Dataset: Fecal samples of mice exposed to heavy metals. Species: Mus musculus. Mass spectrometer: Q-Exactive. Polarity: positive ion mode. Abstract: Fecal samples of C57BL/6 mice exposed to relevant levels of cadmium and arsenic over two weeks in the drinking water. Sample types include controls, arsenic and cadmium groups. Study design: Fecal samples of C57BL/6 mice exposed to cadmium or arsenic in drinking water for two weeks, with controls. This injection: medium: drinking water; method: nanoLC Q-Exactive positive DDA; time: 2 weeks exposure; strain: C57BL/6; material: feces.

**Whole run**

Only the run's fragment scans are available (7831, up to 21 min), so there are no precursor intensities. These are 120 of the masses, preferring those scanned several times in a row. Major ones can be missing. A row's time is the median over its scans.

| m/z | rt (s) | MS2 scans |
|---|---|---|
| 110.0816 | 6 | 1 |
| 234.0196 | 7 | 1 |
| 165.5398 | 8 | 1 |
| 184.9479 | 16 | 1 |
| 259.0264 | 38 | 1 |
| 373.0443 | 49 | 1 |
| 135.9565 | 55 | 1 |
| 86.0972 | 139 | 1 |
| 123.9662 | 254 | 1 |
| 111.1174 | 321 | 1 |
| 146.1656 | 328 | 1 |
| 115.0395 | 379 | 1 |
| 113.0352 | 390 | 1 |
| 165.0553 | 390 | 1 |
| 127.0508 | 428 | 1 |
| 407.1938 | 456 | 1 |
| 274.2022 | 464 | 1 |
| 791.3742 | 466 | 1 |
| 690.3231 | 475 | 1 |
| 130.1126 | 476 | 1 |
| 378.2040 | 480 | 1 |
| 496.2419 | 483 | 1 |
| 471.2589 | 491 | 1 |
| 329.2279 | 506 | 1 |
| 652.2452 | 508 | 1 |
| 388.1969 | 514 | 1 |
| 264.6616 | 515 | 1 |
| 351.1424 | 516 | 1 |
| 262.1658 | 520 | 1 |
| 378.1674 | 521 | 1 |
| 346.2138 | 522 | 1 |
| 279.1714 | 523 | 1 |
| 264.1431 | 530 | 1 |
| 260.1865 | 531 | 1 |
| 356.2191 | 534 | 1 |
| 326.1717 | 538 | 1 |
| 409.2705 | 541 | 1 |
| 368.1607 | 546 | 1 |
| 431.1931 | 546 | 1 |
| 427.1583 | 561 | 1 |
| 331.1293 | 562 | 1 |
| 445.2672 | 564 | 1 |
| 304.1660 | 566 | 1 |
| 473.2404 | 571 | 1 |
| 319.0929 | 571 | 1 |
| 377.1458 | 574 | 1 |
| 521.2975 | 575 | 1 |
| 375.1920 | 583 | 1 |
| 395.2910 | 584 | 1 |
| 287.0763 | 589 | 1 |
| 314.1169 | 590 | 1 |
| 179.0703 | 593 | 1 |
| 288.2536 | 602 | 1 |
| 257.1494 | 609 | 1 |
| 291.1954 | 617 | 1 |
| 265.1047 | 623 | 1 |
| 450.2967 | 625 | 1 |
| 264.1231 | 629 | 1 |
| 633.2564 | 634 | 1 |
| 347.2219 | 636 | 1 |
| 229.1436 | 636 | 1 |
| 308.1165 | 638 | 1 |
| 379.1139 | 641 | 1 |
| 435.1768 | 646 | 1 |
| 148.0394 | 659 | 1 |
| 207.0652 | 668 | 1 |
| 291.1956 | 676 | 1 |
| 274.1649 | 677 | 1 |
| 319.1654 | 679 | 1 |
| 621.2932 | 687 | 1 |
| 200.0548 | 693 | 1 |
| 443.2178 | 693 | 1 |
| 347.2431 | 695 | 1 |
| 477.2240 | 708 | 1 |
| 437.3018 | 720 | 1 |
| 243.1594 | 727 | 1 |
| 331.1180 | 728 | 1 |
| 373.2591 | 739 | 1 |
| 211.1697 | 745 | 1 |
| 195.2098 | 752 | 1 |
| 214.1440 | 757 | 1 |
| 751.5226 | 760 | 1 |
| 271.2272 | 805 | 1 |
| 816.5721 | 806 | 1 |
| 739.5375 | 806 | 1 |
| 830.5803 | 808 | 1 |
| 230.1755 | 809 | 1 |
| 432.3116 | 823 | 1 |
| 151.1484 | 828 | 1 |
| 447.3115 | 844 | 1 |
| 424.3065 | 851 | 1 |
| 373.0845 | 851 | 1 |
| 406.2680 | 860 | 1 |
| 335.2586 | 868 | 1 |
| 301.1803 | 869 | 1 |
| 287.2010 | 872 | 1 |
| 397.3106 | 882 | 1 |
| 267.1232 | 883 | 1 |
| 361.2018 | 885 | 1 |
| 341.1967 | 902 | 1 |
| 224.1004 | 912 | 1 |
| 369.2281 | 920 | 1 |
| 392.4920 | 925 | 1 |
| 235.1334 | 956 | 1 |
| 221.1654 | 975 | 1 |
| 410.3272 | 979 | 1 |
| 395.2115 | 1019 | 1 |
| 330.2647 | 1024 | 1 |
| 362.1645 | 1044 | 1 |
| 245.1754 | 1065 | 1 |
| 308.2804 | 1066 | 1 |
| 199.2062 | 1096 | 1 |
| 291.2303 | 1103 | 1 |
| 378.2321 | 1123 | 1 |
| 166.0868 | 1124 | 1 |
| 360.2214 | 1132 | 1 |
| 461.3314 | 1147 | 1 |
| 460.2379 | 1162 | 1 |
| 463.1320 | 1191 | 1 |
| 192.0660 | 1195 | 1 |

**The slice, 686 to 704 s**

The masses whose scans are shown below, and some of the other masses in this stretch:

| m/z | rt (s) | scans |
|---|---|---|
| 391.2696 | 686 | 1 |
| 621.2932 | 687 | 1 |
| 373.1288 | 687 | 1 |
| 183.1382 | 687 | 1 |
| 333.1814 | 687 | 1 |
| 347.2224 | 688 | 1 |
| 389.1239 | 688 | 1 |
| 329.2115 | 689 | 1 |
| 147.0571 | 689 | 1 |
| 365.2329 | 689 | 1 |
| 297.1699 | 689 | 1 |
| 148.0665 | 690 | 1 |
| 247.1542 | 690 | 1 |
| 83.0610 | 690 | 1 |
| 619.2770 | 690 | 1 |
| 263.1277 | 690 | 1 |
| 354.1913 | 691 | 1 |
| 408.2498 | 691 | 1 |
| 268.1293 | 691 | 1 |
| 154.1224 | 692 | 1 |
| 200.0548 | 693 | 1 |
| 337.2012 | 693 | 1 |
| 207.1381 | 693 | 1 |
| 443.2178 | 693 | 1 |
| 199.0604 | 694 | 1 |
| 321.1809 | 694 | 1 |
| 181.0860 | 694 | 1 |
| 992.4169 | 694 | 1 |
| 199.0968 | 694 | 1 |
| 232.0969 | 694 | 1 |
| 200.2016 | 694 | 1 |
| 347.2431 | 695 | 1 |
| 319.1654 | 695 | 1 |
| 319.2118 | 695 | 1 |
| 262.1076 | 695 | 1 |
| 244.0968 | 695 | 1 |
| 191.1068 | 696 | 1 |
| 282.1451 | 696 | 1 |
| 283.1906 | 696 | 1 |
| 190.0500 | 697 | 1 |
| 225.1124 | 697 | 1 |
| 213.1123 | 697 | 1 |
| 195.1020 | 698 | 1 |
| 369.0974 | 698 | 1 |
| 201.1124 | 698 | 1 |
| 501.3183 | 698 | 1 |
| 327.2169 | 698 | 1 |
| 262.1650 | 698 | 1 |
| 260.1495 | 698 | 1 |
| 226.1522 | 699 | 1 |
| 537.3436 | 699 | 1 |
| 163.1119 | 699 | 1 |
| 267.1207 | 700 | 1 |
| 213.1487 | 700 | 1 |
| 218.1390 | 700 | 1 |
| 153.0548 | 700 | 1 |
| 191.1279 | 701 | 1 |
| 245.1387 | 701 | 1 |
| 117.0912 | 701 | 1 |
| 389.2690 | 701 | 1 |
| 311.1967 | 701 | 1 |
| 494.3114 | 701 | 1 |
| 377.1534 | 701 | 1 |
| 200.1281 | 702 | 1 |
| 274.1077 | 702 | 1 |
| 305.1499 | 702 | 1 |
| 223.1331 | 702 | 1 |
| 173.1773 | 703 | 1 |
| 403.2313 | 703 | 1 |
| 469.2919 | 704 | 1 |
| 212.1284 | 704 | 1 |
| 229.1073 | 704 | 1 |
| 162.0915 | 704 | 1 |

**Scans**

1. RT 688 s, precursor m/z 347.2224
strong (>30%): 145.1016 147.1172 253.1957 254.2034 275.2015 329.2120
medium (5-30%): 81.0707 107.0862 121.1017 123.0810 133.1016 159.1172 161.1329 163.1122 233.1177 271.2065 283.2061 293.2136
The ion is C21H31O4+.
Peak assignments: 329.2120 C21H29O3+ (H2O lost); 293.2136 C18H29O3+ (C3H2O lost); 283.2061 C20H27O+ (CH2O2 + H2O lost); 275.2015 C18H27O2+ (C3H4O2 lost); 271.2065 C19H27O+ (C2H4O3 lost); 254.2034 C19H26+•; 253.1957 C19H25+ (C2H6O4 lost); 233.1177 C14H17O3+ (C7H14O lost); 163.1122 C11H15O+ (C10H16O3 lost); 161.1329 C12H17+ (C9H14O4 lost); 159.1172 C12H15+ (C9H16O4 lost); 147.1172 C11H15+; 145.1016 C11H13+; 133.1016 C10H13+; 123.0810 C8H11O+; 121.1017 C9H13+; 107.0862 C8H11+; 81.0707 C6H9+

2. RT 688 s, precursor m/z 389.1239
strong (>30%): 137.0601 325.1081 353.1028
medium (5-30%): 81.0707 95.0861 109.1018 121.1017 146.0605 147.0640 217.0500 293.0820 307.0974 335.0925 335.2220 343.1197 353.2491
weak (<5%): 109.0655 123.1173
Ion C20H21O8+, likely [M+H]+ of C20H20O8; structure open.
Peak assignments: 353.1028 C20H17O6+ (2 H2O lost); 343.1197 C19H19O6+ (CH2O2 lost); 335.0925 C20H15O5+ (3 H2O lost); 325.1081 C19H17O5+ (CH2O2 + H2O lost); 307.0974 C19H15O4+; 293.0820 C18H13O4+; 217.0500 C12H9O4+ (C8H12O4 lost); 137.0601 C8H9O2+; 123.1173 C9H15+; 121.1017 C9H13+; 109.1018 C8H13+; 109.0655 C7H9O+; 95.0861 C7H11+; 81.0707 C6H9+

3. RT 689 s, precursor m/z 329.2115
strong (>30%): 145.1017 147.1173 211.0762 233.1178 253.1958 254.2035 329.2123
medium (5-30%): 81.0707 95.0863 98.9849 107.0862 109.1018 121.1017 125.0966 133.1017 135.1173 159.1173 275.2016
The ion is C21H29O3+.
Peak assignments: 329.2123 C21H29O3+ (precursor); 275.2016 C18H27O2+ (C3H2O lost); 254.2035 C19H26+•; 253.1958 C19H25+ (C2H4O3 lost); 233.1178 C14H17O3+ (C7H12 lost); 159.1173 C12H15+ (C9H14O3 lost); 147.1173 C11H15+ (C10H14O3 lost); 145.1017 C11H13+ (C10H16O3 lost); 135.1173 C10H15+ (C11H14O3 lost); 133.1017 C10H13+ (C11H16O3 lost); 125.0966 C8H13O+; 121.1017 C9H13+; 109.1018 C8H13+; 107.0862 C8H11+; 95.0863 C7H11+; 81.0707 C6H9+

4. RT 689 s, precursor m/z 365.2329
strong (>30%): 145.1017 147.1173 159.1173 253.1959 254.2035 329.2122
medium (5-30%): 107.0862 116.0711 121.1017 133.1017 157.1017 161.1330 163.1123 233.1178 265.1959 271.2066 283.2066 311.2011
Ion C21H33O5+, likely [M+H]+ of C21H32O5; structure open.
Peak assignments: 329.2122 C21H29O3+ (2 H2O lost); 311.2011 C21H27O2+ (3 H2O lost); 283.2066 C20H27O+; 271.2066 C19H27O+ (C2H6O4 lost); 265.1959 C20H25+; 254.2035 C19H26+•; 253.1959 C19H25+; 233.1178 C14H17O3+ (C7H16O2 lost); 163.1123 C11H15O+; 161.1330 C12H17+; 159.1173 C12H15+; 157.1017 C12H13+; 147.1173 C11H15+; 145.1017 C11H13+; 133.1017 C10H13+; 121.1017 C9H13+; 107.0862 C8H11+

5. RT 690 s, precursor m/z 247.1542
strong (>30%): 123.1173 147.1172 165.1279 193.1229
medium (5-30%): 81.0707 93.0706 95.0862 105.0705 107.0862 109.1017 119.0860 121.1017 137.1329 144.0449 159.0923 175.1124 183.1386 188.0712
Level 3: related to FA 12:2;O2, with +H2O (+18.0106 Da). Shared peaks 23, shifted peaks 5. That gives C12H23O5+. The scaffold is a hypothesis.
Peak assignments: 193.1229 C12H17O2+ (3 H2O lost); 183.1386 C11H19O2+ (CH2O2 + H2O lost); 175.1124 C12H15O+; 165.1279 C11H17O+; 147.1172 C11H15+; 137.1329 C10H17+ (C2H6O5 lost); 123.1173 C9H15+ (C3H8O5 lost); 121.1017 C9H13+; 119.0860 C9H11+; 109.1017 C8H13+ (C4H10O5 lost); 107.0862 C8H11+; 105.0705 C8H9+; 95.0862 C7H11+ (C5H12O5 lost); 93.0706 C7H9+; 81.0707 C6H9+ (C6H14O5 lost)

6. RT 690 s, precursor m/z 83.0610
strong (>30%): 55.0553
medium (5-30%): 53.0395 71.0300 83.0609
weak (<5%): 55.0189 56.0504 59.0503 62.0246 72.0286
Ion C4H7N2+, likely [M+H]+ of C4H6N2; structure open.

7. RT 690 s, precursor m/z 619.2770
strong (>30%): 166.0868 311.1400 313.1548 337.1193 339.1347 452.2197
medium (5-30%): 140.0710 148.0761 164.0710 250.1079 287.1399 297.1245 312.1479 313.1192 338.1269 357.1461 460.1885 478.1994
Ion C33H39N4O8+, likely [M+H]+ of C33H38N4O8; structure open. Likely class: Tetrapyrroles and derivatives.
Peak assignments: 478.1994 C26H28N3O6+ (C7H11NO2 lost); 460.1885 C26H26N3O5+ (C7H13NO3 lost); 452.2197 C25H30N3O5+ (C8H9NO3 lost); 357.1461 C19H21N2O5+; 339.1347 C19H19N2O4+; 338.1269 C16H20NO7+; 337.1193 C19H17N2O4+; 313.1548 C18H21N2O3+; 313.1192 C17H17N2O4+; 312.1479 C18H20N2O3+•; 311.1400 C18H19N2O3+; 297.1245 C17H17N2O3+; 287.1399 C16H19N2O3+; 250.1079 C13H16NO4+; 166.0868 C9H12NO2+; 164.0710 C9H10NO2+; 148.0761 C9H10NO+; 140.0710 C7H10NO2+
Chance of each structure for C33H38N4O8 [M+H]+: C=CC1=C(C)C(Cc2[nH]c(C3c4[nH]c(CC5NC(=O)C(C)=C5CCO)c(C)c4C(=O)C3C(=O)O)c(CCC(=O)O)c2C)NC1=O (in silico), p=0.17; something else, p=0.83

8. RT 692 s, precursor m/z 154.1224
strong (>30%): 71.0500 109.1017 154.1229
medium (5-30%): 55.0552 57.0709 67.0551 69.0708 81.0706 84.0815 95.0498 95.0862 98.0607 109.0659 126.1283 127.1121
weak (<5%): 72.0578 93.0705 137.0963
The ion is C9H16NO+.
Peak assignments: 154.1229 C9H16NO+ (precursor); 137.0963 C9H13O+ (NH3 lost); 127.1121 C8H15O+ (HCN lost); 126.1283 C8H16N+ (CO lost); 109.1017 C8H13+ (CH3NO lost); 109.0659 C7H9O+ (C2H7N lost); 98.0607 C5H8NO+ (C4H8 lost); 95.0862 C7H11+ (C2H5NO lost); 95.0498 C6H7O+ (C3H9N lost); 93.0705 C7H9+ (C2H7NO lost); 84.0815 C5H10N+ (C4H6O lost); 81.0706 C6H9+ (C3H7NO lost); 71.0500 C4H7O+ (C5H9N lost); 69.0708 C5H9+ (C4H7NO lost); 67.0551 C5H7+ (C4H9NO lost); 57.0709 C4H9+ (C5H7NO lost); 55.0552 C4H7+ (C5H9NO lost)

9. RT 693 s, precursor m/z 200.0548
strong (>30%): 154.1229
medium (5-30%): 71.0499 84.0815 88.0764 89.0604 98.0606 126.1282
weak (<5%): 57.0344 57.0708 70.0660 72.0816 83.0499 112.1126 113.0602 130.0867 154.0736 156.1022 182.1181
Small ions: 98.0606 C5H8NO+, 89.0604 C4H9O2+, 88.0764 C4H10NO+, 71.0499 C4H7O+. No formula scored well. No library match.

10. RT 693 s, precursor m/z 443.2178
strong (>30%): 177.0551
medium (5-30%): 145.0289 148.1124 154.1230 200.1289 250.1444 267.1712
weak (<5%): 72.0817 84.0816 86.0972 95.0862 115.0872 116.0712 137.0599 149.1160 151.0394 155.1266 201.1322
The ion is C24H31N2O6+. Likely class: Cinnamic acids and derivatives.
Peak assignments: 267.1712 C14H23N2O3+ (C10H8O3 lost); 250.1444 C14H20NO3+ (C10H11NO3 lost); 200.1289 C10H18NO3+; 177.0551 C10H9O3+; 154.1230 C9H16NO+; 148.1124 C10H14N+; 145.0289 C9H5O2+; 72.0817 C4H10N+

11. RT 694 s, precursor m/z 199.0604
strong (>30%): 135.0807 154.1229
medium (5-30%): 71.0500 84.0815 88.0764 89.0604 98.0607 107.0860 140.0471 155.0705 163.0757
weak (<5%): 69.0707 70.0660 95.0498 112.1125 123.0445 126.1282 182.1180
Small ions: 89.0604 C4H9O2+, 71.0500 C4H7O+. No formula scored well. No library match.

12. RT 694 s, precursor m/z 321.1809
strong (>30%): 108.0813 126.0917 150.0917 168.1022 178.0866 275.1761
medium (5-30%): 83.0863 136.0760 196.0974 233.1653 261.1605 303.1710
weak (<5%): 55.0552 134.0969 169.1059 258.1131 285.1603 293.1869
Ion C17H25N2O4+, likely [M+H]+ of C17H24N2O4; structure open.
Peak assignments: 303.1710 C17H23N2O3+ (H2O lost); 275.1761 C16H23N2O2+ (CH2O2 lost); 261.1605 C15H21N2O2+ (C2H4O2 lost); 233.1653 C14H21N2O+ (C3H4O3 lost); 196.0974 C10H14NO3+ (C7H11NO lost); 178.0866 C10H12NO2+ (C7H13NO2 lost); 168.1022 C9H14NO2+ (C8H11NO2 lost); 150.0917 C9H12NO+ (C8H13NO3 lost); 136.0760 C8H10NO+ (C9H15NO3 lost); 126.0917 C7H12NO+ (C10H13NO3 lost); 108.0813 C7H10N+; 83.0863 C6H11+; 55.0552 C4H7+

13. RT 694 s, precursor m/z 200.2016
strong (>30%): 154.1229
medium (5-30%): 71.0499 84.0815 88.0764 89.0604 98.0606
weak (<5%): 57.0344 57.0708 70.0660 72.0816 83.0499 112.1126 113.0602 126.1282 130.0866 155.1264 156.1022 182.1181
Ion formula probably C12H26NO+. This spectrum alone may not be enough to confirm it. Much of the strong signal is not assigned to this ion.

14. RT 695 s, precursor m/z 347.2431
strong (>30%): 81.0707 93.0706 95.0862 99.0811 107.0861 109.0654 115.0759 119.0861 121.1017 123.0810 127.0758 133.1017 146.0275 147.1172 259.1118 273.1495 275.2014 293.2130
Ion C18H35O6+, likely [M+H]+ of C18H34O6; structure open.
Peak assignments: 293.2130 C18H29O3+ (3 H2O lost); 275.2014 C18H27O2+; 147.1172 C11H15+; 133.1017 C10H13+; 127.0758 C7H11O2+; 123.0810 C8H11O+; 121.1017 C9H13+; 119.0861 C9H11+; 115.0759 C6H11O2+; 109.0654 C7H9O+; 107.0861 C8H11+; 99.0811 C6H11O+; 95.0862 C7H11+; 93.0706 C7H9+; 81.0707 C6H9+

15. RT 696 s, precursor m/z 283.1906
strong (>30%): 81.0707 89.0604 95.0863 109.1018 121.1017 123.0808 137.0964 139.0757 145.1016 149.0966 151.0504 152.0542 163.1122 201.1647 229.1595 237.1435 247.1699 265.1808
Ion C16H27O4+, likely [M+H]+ of C16H26O4; structure open.
Peak assignments: 265.1808 C16H25O3+ (H2O lost); 247.1699 C16H23O2+ (2 H2O lost); 229.1595 C16H21O+ (3 H2O lost); 201.1647 C15H21+; 163.1122 C11H15O+ (C5H12O3 lost); 149.0966 C10H13O+ (C6H14O3 lost); 145.1016 C11H13+; 139.0757 C8H11O2+ (C8H16O2 lost); 137.0964 C9H13O+ (C7H14O3 lost); 123.0808 C8H11O+ (C8H16O3 lost); 121.1017 C9H13+ (C7H14O4 lost); 109.1018 C8H13+ (C8H14O4 lost); 95.0863 C7H11+ (C9H16O4 lost); 81.0707 C6H9+

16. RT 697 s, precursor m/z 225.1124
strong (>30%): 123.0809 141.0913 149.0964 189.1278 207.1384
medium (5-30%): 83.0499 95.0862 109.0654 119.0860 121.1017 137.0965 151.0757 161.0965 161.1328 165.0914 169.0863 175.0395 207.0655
Ion C12H17O4+, likely [M+H]+ of C12H16O4; structure open. Much of the strong signal is not assigned to this ion.

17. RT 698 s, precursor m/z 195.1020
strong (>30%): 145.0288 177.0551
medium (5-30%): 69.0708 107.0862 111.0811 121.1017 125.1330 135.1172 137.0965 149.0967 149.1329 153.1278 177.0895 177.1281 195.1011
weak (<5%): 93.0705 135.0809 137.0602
Ion C11H15O3+, likely [M+H]+ of C11H14O3; structure open. Much of the strong signal is not assigned to this ion.

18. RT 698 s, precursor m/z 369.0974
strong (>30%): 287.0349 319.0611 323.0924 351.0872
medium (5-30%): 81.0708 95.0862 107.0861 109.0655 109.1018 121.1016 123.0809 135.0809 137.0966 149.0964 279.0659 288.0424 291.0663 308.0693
Ion C20H17O7+, likely [M+H]+ of C20H16O7; structure open.
Peak assignments: 351.0872 C20H15O6+ (H2O lost); 323.0924 C19H15O5+ (CH2O2 lost); 319.0611 C19H11O5+; 308.0693 C18H12O5+•; 291.0663 C18H11O4+ (C2H6O3 lost); 279.0659 C17H11O4+ (C3H6O3 lost); 135.0809 C9H11O+; 123.0809 C8H11O+; 109.0655 C7H9O+; 107.0861 C8H11+; 81.0708 C6H9+

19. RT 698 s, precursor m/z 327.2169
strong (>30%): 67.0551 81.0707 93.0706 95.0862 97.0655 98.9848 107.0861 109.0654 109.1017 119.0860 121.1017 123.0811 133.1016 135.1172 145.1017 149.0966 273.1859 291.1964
Ion C18H31O5+, likely [M+H]+ of C18H30O5; structure open.
Peak assignments: 291.1964 C18H27O3+ (2 H2O lost); 273.1859 C18H25O2+ (3 H2O lost); 149.0966 C10H13O+ (C8H18O4 lost); 145.1017 C11H13+; 135.1172 C10H15+ (C8H16O5 lost); 133.1016 C10H13+ (C8H18O5 lost); 123.0811 C8H11O+; 121.1017 C9H13+; 119.0860 C9H11+; 109.1017 C8H13+; 109.0654 C7H9O+; 107.0861 C8H11+; 97.0655 C6H9O+; 95.0862 C7H11+; 93.0706 C7H9+; 81.0707 C6H9+; 67.0551 C5H7+

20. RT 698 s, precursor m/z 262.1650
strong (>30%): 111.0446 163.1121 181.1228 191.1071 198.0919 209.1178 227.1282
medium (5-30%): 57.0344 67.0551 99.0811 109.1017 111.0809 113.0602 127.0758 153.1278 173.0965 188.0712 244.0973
Formula C12H20O5, ion [M+NH4]+. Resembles 4-Oxododecanedioic acid (O=C(O)CCCCCCCC(=O)CCC(=O)O) but not peak for peak; possibly an isomer.
Peak assignments: 227.1282 C12H19O4+ (H2O + NH3 lost); 209.1178 C12H17O3+ (2 H2O + NH3 lost); 191.1071 C12H15O2+; 181.1228 C11H17O2+; 173.0965 C12H13O+; 163.1121 C11H15O+; 153.1278 C10H17O+ (C2H7NO4 lost); 111.0809 C7H11O+ (C5H13NO4 lost); 111.0446 C6H7O2+; 109.1017 C8H13+ (C4H11NO5 lost)

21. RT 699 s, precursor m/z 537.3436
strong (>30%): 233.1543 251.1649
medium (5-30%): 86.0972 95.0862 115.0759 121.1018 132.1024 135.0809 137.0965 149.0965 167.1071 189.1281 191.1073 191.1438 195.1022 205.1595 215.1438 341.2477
The ion is C30H49O8+.
Peak assignments: 341.2477 C23H33O2+ (C7H16O6 lost); 251.1649 C15H23O3+; 233.1543 C15H21O2+; 215.1438 C15H19O+; 205.1595 C14H21O+; 195.1022 C11H15O3+; 191.1438 C13H19O+; 191.1073 C12H15O2+; 189.1281 C13H17O+; 167.1071 C10H15O2+; 149.0965 C10H13O+; 137.0965 C9H13O+; 135.0809 C9H11O+; 121.1018 C9H13+; 115.0759 C6H11O2+; 95.0862 C7H11+

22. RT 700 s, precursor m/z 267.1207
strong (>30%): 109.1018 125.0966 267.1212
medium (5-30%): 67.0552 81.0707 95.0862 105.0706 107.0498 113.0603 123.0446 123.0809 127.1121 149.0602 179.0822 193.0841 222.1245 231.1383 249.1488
Appears at about the same time as scan 20, and the two masses fit one molecule, C12H20O5, as [M+NH4]+ there and [M+Na]+ here. The ion is then C12H20NaO5+.
Peak assignments: 267.1212 C12H20NaO5+ (precursor); 193.0841 C9H14NaO3+ (C3H6O2 lost); 149.0602 C9H9O2+; 127.1121 C8H15O+ (C4H5NaO4 lost); 125.0966 C8H13O+ (C4H7NaO4 lost); 123.0809 C8H11O+ (C4H9NaO4 lost); 123.0446 C7H7O2+; 113.0603 C6H9O2+ (C6H11NaO3 lost); 109.1018 C8H13+ (C4H7NaO5 lost); 107.0498 C7H7O+; 105.0706 C8H9+; 95.0862 C7H11+ (C5H9NaO5 lost); 81.0707 C6H9+ (C6H11NaO5 lost); 67.0552 C5H7+

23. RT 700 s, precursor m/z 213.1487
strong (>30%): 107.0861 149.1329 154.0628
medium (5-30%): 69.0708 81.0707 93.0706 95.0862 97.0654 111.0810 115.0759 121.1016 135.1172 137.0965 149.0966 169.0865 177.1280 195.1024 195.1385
The ion is C12H21O3+.
Peak assignments: 195.1385 C12H19O2+ (H2O lost); 177.1280 C12H17O+ (2 H2O lost); 169.0865 C9H13O3+ (C3H8 lost); 149.1329 C11H17+ (CH2O2 + H2O lost); 149.0966 C10H13O+; 137.0965 C9H13O+ (C3H8O2 lost); 135.1172 C10H15+ (C2H6O3 lost); 121.1016 C9H13+ (C3H8O3 lost); 115.0759 C6H11O2+ (C6H10O lost); 111.0810 C7H11O+ (C5H10O2 lost); 107.0861 C8H11+ (C4H10O3 lost); 97.0654 C6H9O+ (C6H12O2 lost); 95.0862 C7H11+ (C5H10O3 lost); 93.0706 C7H9+ (C5H12O3 lost); 81.0707 C6H9+ (C6H12O3 lost); 69.0708 C5H9+ (C7H12O3 lost)

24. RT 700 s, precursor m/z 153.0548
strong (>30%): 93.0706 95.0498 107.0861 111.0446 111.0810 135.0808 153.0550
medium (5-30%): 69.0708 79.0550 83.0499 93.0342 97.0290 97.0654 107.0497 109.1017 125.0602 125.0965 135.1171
The ion is C8H9O3+.
Peak assignments: 153.0550 C8H9O3+ (precursor); 125.0602 C7H9O2+ (CO lost); 111.0446 C6H7O2+ (C2H2O lost); 107.0497 C7H7O+ (CH2O2 lost); 97.0654 C6H9O+ (C2O2 lost); 97.0290 C5H5O2+ (C3H4O lost); 95.0498 C6H7O+ (C2H2O2 lost); 93.0342 C6H5O+ (C2H4O2 lost); 83.0499 C5H7O+ (C3H2O2 lost); 79.0550 C6H7+ (C2H2O3 lost); 69.0708 C5H9+ (C3O3 lost)

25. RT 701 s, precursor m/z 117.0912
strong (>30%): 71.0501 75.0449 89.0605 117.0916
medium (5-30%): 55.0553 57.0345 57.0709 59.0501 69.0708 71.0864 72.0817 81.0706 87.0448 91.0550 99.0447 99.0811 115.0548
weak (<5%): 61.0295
The ion is C6H13O2+.
Peak assignments: 117.0916 C6H13O2+ (precursor); 99.0811 C6H11O+ (H2O lost); 89.0605 C4H9O2+ (C2H4 lost); 87.0448 C4H7O2+ (C2H6 lost); 81.0706 C6H9+ (2 H2O lost); 75.0449 C3H7O2+ (C3H6 lost); 71.0864 C5H11+ (CH2O2 lost); 71.0501 C4H7O+ (C2H6O lost); 69.0708 C5H9+ (CH4O2 lost); 59.0501 C3H7O+ (C3H6O lost); 57.0709 C4H9+ (C2H4O2 lost); 57.0345 C3H5O+ (C3H8O lost); 55.0553 C4H7+ (C2H6O2 lost)

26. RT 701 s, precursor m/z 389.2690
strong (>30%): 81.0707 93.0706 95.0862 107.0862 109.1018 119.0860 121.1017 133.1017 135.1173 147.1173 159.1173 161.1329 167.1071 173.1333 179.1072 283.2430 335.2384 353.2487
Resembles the [M+H-H2O]+ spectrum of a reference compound (CC(C(O)CC(=O)O)C1CCC2C3C(O)CC4CC(O)CCC4(C)C3CCC12C, m/z 391.2843); the precursor differs by -H2. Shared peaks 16, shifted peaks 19. Ion formula C24H37O4+. The scaffold is a hypothesis.
Peak assignments: 353.2487 C24H33O2+ (2 H2O lost); 335.2384 C24H31O+ (3 H2O lost); 283.2430 C21H31+ (C3H6O4 lost); 179.1072 C11H15O2+; 173.1333 C13H17+; 167.1071 C10H15O2+; 161.1329 C12H17+; 159.1173 C12H15+; 147.1173 C11H15+; 135.1173 C10H15+; 133.1017 C10H13+; 121.1017 C9H13+; 119.0860 C9H11+; 109.1018 C8H13+; 107.0862 C8H11+; 95.0862 C7H11+; 93.0706 C7H9+

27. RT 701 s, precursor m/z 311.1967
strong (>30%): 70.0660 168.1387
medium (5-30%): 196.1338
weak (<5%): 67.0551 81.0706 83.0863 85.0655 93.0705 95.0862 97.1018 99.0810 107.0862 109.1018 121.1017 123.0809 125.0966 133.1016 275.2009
Ion C16H27N2O4+, likely [M+H]+ of C16H26N2O4; structure open.
Peak assignments: 196.1338 C11H18NO2+ (C5H9NO2 lost); 168.1387 C10H18NO+ (C6H9NO3 lost); 99.0810 C6H11O+; 81.0706 C6H9+; 70.0660 C4H8N+
Chance of each structure for C16H26N2O4 [M+H]+: CCCCCC(=O)N1CCCC1C(=O)N1CCCC1C(=O)O (in silico), p=0.16; something else, p=0.84

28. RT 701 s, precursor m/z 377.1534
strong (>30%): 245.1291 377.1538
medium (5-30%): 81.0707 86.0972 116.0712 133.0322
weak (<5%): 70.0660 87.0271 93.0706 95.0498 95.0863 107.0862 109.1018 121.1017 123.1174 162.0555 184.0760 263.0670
Ranked ion formulas (unconfirmed): C19H25N2O4S+, score 0.60. If right, neutral C19H24N2O4S, [M+H]+. If C19H25N2O4S+: assigned product ions: 245.1291 C14H17N2O2+, 184.0760 C12H10NO+, 162.0555 C9H8NO2+, 133.0322 C5H9O2S+, 123.1174 C9H15+, 121.1017 C9H13+, 116.0712 C5H10NO2+, 109.1018 C8H13+, 107.0862 C8H11+, 95.0863 C7H11+, 95.0498 C6H7O+, 93.0706 C7H9+, 87.0271 C4H7S+, 86.0972 C5H12N+, 81.0707 C6H9+, 70.0660 C4H8N+. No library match.

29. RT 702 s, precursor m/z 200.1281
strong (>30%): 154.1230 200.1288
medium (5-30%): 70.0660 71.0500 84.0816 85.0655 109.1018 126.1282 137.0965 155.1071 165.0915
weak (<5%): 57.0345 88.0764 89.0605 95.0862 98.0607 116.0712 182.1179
The ion is C10H18NO3+.
Peak assignments: 200.1288 C10H18NO3+ (precursor); 165.0915 C10H13O2+ (H2O + NH3 lost); 155.1071 C9H15O2+ (CH3NO lost); 154.1230 C9H16NO+ (CH2O2 lost); 137.0965 C9H13O+ (CH5NO2 lost); 126.1282 C8H16N+ (C2H2O3 lost); 109.1018 C8H13+ (C2H5NO3 lost); 98.0607 C5H8NO+ (C5H10O2 lost); 95.0862 C7H11+ (C3H7NO3 lost); 85.0655 C5H9O+ (C5H9NO2 lost); 84.0816 C5H10N+ (C5H8O3 lost); 71.0500 C4H7O+ (C6H11NO2 lost); 70.0660 C4H8N+ (C6H10O3 lost)

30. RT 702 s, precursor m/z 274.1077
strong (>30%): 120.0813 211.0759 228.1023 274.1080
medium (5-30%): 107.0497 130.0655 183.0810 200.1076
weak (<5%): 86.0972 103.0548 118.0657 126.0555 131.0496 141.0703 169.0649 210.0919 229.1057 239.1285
Ion C15H16NO4+, likely [M+H]+ of C15H15NO4; structure open. Likely class: Carboxylic acids and derivatives.
Peak assignments: 274.1080 C15H16NO4+ (precursor); 228.1023 C14H14NO2+ (CH2O2 lost); 211.0759 C14H11O2+ (CH5NO2 lost); 200.1076 C13H14NO+ (C2H2O3 lost); 183.0810 C13H11O+ (C2H5NO3 lost); 141.0703 C11H9+ (C4H7NO4 lost); 130.0655 C9H8N+ (C6H8O4 lost); 126.0555 C6H8NO2+ (C9H8O2 lost); 120.0813 C8H10N+ (C7H6O4 lost); 118.0657 C8H8N+ (C7H8O4 lost); 107.0497 C7H7O+ (C8H9NO3 lost)

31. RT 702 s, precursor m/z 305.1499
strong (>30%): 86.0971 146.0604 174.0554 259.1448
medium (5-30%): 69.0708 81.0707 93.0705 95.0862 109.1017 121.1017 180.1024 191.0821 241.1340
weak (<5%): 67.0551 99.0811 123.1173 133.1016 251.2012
Ion C16H21N2O4+, likely [M+H]+ of C16H20N2O4; structure open. Likely class: Carboxylic acids and derivatives.
Peak assignments: 259.1448 C15H19N2O2+ (CH2O2 lost); 241.1340 C15H17N2O+ (CH2O2 + H2O lost); 191.0821 C10H11N2O2+ (C6H10O2 lost); 180.1024 C10H14NO2+ (C6H7NO2 lost); 174.0554 C10H8NO2+ (C6H13NO2 lost); 146.0604 C9H8NO+ (C7H13NO3 lost); 133.1016 C10H13+ (C6H8N2O4 lost); 123.1173 C9H15+ (C7H6N2O4 lost); 121.1017 C9H13+ (C7H8N2O4 lost); 109.1017 C8H13+ (C8H8N2O4 lost); 99.0811 C6H11O+; 95.0862 C7H11+; 93.0705 C7H9+; 86.0971 C5H12N+; 81.0707 C6H9+; 69.0708 C5H9+; 67.0551 C5H7+
Chance of each structure for C16H20N2O4 [M+H]+: CCC(C)C(NC(=O)CC1C(=O)Nc2ccccc21)C(=O)O (in silico), p=0.12; something else, p=0.88

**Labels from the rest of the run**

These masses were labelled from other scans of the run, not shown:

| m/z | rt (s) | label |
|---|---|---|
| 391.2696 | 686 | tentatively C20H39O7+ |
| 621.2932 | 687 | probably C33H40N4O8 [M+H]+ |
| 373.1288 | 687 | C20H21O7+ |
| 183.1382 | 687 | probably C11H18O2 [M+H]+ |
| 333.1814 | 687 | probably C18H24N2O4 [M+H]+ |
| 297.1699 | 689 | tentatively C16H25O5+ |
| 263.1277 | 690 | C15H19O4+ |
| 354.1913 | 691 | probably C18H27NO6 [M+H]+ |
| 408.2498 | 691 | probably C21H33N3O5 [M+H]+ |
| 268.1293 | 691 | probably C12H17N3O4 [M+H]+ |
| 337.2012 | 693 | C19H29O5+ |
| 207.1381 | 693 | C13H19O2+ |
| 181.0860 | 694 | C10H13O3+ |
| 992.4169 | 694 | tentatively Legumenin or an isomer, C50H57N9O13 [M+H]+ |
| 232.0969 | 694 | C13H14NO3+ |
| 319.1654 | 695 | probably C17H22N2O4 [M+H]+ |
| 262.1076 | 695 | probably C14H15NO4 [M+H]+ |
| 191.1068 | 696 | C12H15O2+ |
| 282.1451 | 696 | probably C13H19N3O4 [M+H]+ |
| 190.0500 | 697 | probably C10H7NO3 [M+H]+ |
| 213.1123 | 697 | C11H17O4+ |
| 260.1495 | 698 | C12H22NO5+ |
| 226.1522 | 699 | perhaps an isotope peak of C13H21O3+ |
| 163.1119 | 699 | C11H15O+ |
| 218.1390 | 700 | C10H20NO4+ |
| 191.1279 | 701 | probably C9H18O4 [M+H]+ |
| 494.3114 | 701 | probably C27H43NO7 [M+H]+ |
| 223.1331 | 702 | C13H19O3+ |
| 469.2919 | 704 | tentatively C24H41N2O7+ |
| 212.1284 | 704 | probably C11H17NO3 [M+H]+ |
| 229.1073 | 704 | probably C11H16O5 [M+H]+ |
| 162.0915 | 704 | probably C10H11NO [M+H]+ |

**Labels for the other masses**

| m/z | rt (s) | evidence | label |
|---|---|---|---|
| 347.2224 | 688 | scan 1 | C21H31O4+ |
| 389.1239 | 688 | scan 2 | probably C20H20O8 [M+H]+ |
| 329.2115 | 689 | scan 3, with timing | probably [M+H-2H2O]+ of the molecule that gives 365.2329 (C21H32O5) |
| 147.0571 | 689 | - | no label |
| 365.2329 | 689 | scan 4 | probably C21H32O5 [M+H]+ |
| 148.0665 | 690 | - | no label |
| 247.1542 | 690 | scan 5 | C12H23O5+ |
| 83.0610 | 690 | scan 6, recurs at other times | probably C4H6N2 [M+H]+ (perhaps background, or a peak's tail) |
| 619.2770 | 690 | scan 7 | probably C33H38N4O8 [M+H]+ |
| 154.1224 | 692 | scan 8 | C9H16NO+ |
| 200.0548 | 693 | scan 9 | no label |
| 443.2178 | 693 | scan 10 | C24H31N2O6+ |
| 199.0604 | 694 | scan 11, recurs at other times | no label (perhaps background, or a peak's tail) |
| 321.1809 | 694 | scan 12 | probably C17H24N2O4 [M+H]+ |
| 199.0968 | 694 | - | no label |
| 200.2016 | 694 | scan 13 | tentatively C12H26NO+ (the spectrum may be mixed) |
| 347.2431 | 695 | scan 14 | probably C18H34O6 [M+H]+ |
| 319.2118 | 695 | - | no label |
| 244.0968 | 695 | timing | probably [M+H-H2O]+ of the molecule that gives 262.1076 (C14H15NO4) |
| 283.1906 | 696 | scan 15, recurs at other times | probably C16H26O4 [M+H]+ (perhaps background, or a peak's tail) |
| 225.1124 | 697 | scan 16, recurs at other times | probably C12H16O4 [M+H]+ (the spectrum may be mixed) (perhaps background, or a peak's tail) |
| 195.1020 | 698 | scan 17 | probably C11H14O3 [M+H]+ (the spectrum may be mixed) |
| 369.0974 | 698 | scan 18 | probably C20H16O7 [M+H]+ |
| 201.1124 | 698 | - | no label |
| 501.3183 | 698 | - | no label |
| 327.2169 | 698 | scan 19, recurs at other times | probably C18H30O5 [M+H]+ (perhaps background, or a peak's tail) |
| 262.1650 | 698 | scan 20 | tentatively 4-Oxododecanedioic acid or an isomer, C12H20O5 [M+NH4]+ |
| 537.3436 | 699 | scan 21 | C30H49O8+ |
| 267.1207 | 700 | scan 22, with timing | probably [M+Na]+ of the molecule that gives 262.1650 (tentatively 4-Oxododecanedioic acid or an isomer) |
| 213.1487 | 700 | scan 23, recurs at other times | C12H21O3+ (perhaps background, or a peak's tail) |
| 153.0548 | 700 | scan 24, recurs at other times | C8H9O3+ (perhaps background, or a peak's tail) |
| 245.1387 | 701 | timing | probably [M+H]+ of the molecule that gives 262.1650 (tentatively 4-Oxododecanedioic acid or an isomer) |
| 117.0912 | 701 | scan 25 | C6H13O2+ |
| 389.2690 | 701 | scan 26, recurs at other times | C24H37O4+ (perhaps background, or a peak's tail) |
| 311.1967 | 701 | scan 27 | probably C16H26N2O4 [M+H]+ |
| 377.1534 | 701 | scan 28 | no label |
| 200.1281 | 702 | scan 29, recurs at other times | C10H18NO3+ (perhaps background, or a peak's tail) |
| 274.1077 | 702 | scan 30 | probably C15H15NO4 [M+H]+ |
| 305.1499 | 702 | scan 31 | probably C16H20N2O4 [M+H]+ |
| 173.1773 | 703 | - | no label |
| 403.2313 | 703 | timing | probably [2M+Na]+ of the molecule that gives 191.1279 (C9H18O4) |

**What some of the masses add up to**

- At 689 s, 2 masses probably come from one molecule, C21H32O5: 365.2329 [M+H]+ and 329.2115 [M+H-2H2O]+.
- At 695 s, 2 masses probably come from one molecule, C14H15NO4: 262.1076 [M+H]+ and 244.0968 [M+H-H2O]+.
- At 698 s, 3 masses probably come from one molecule, tentatively 4-Oxododecanedioic acid or an isomer (C12H20O5): 262.1650 [M+NH4]+, 245.1387 [M+H]+ and 267.1207 [M+Na]+.
- At 701 s, 2 masses probably come from one molecule, C9H18O4: 191.1279 [M+H]+ and 403.2313 [2M+Na]+.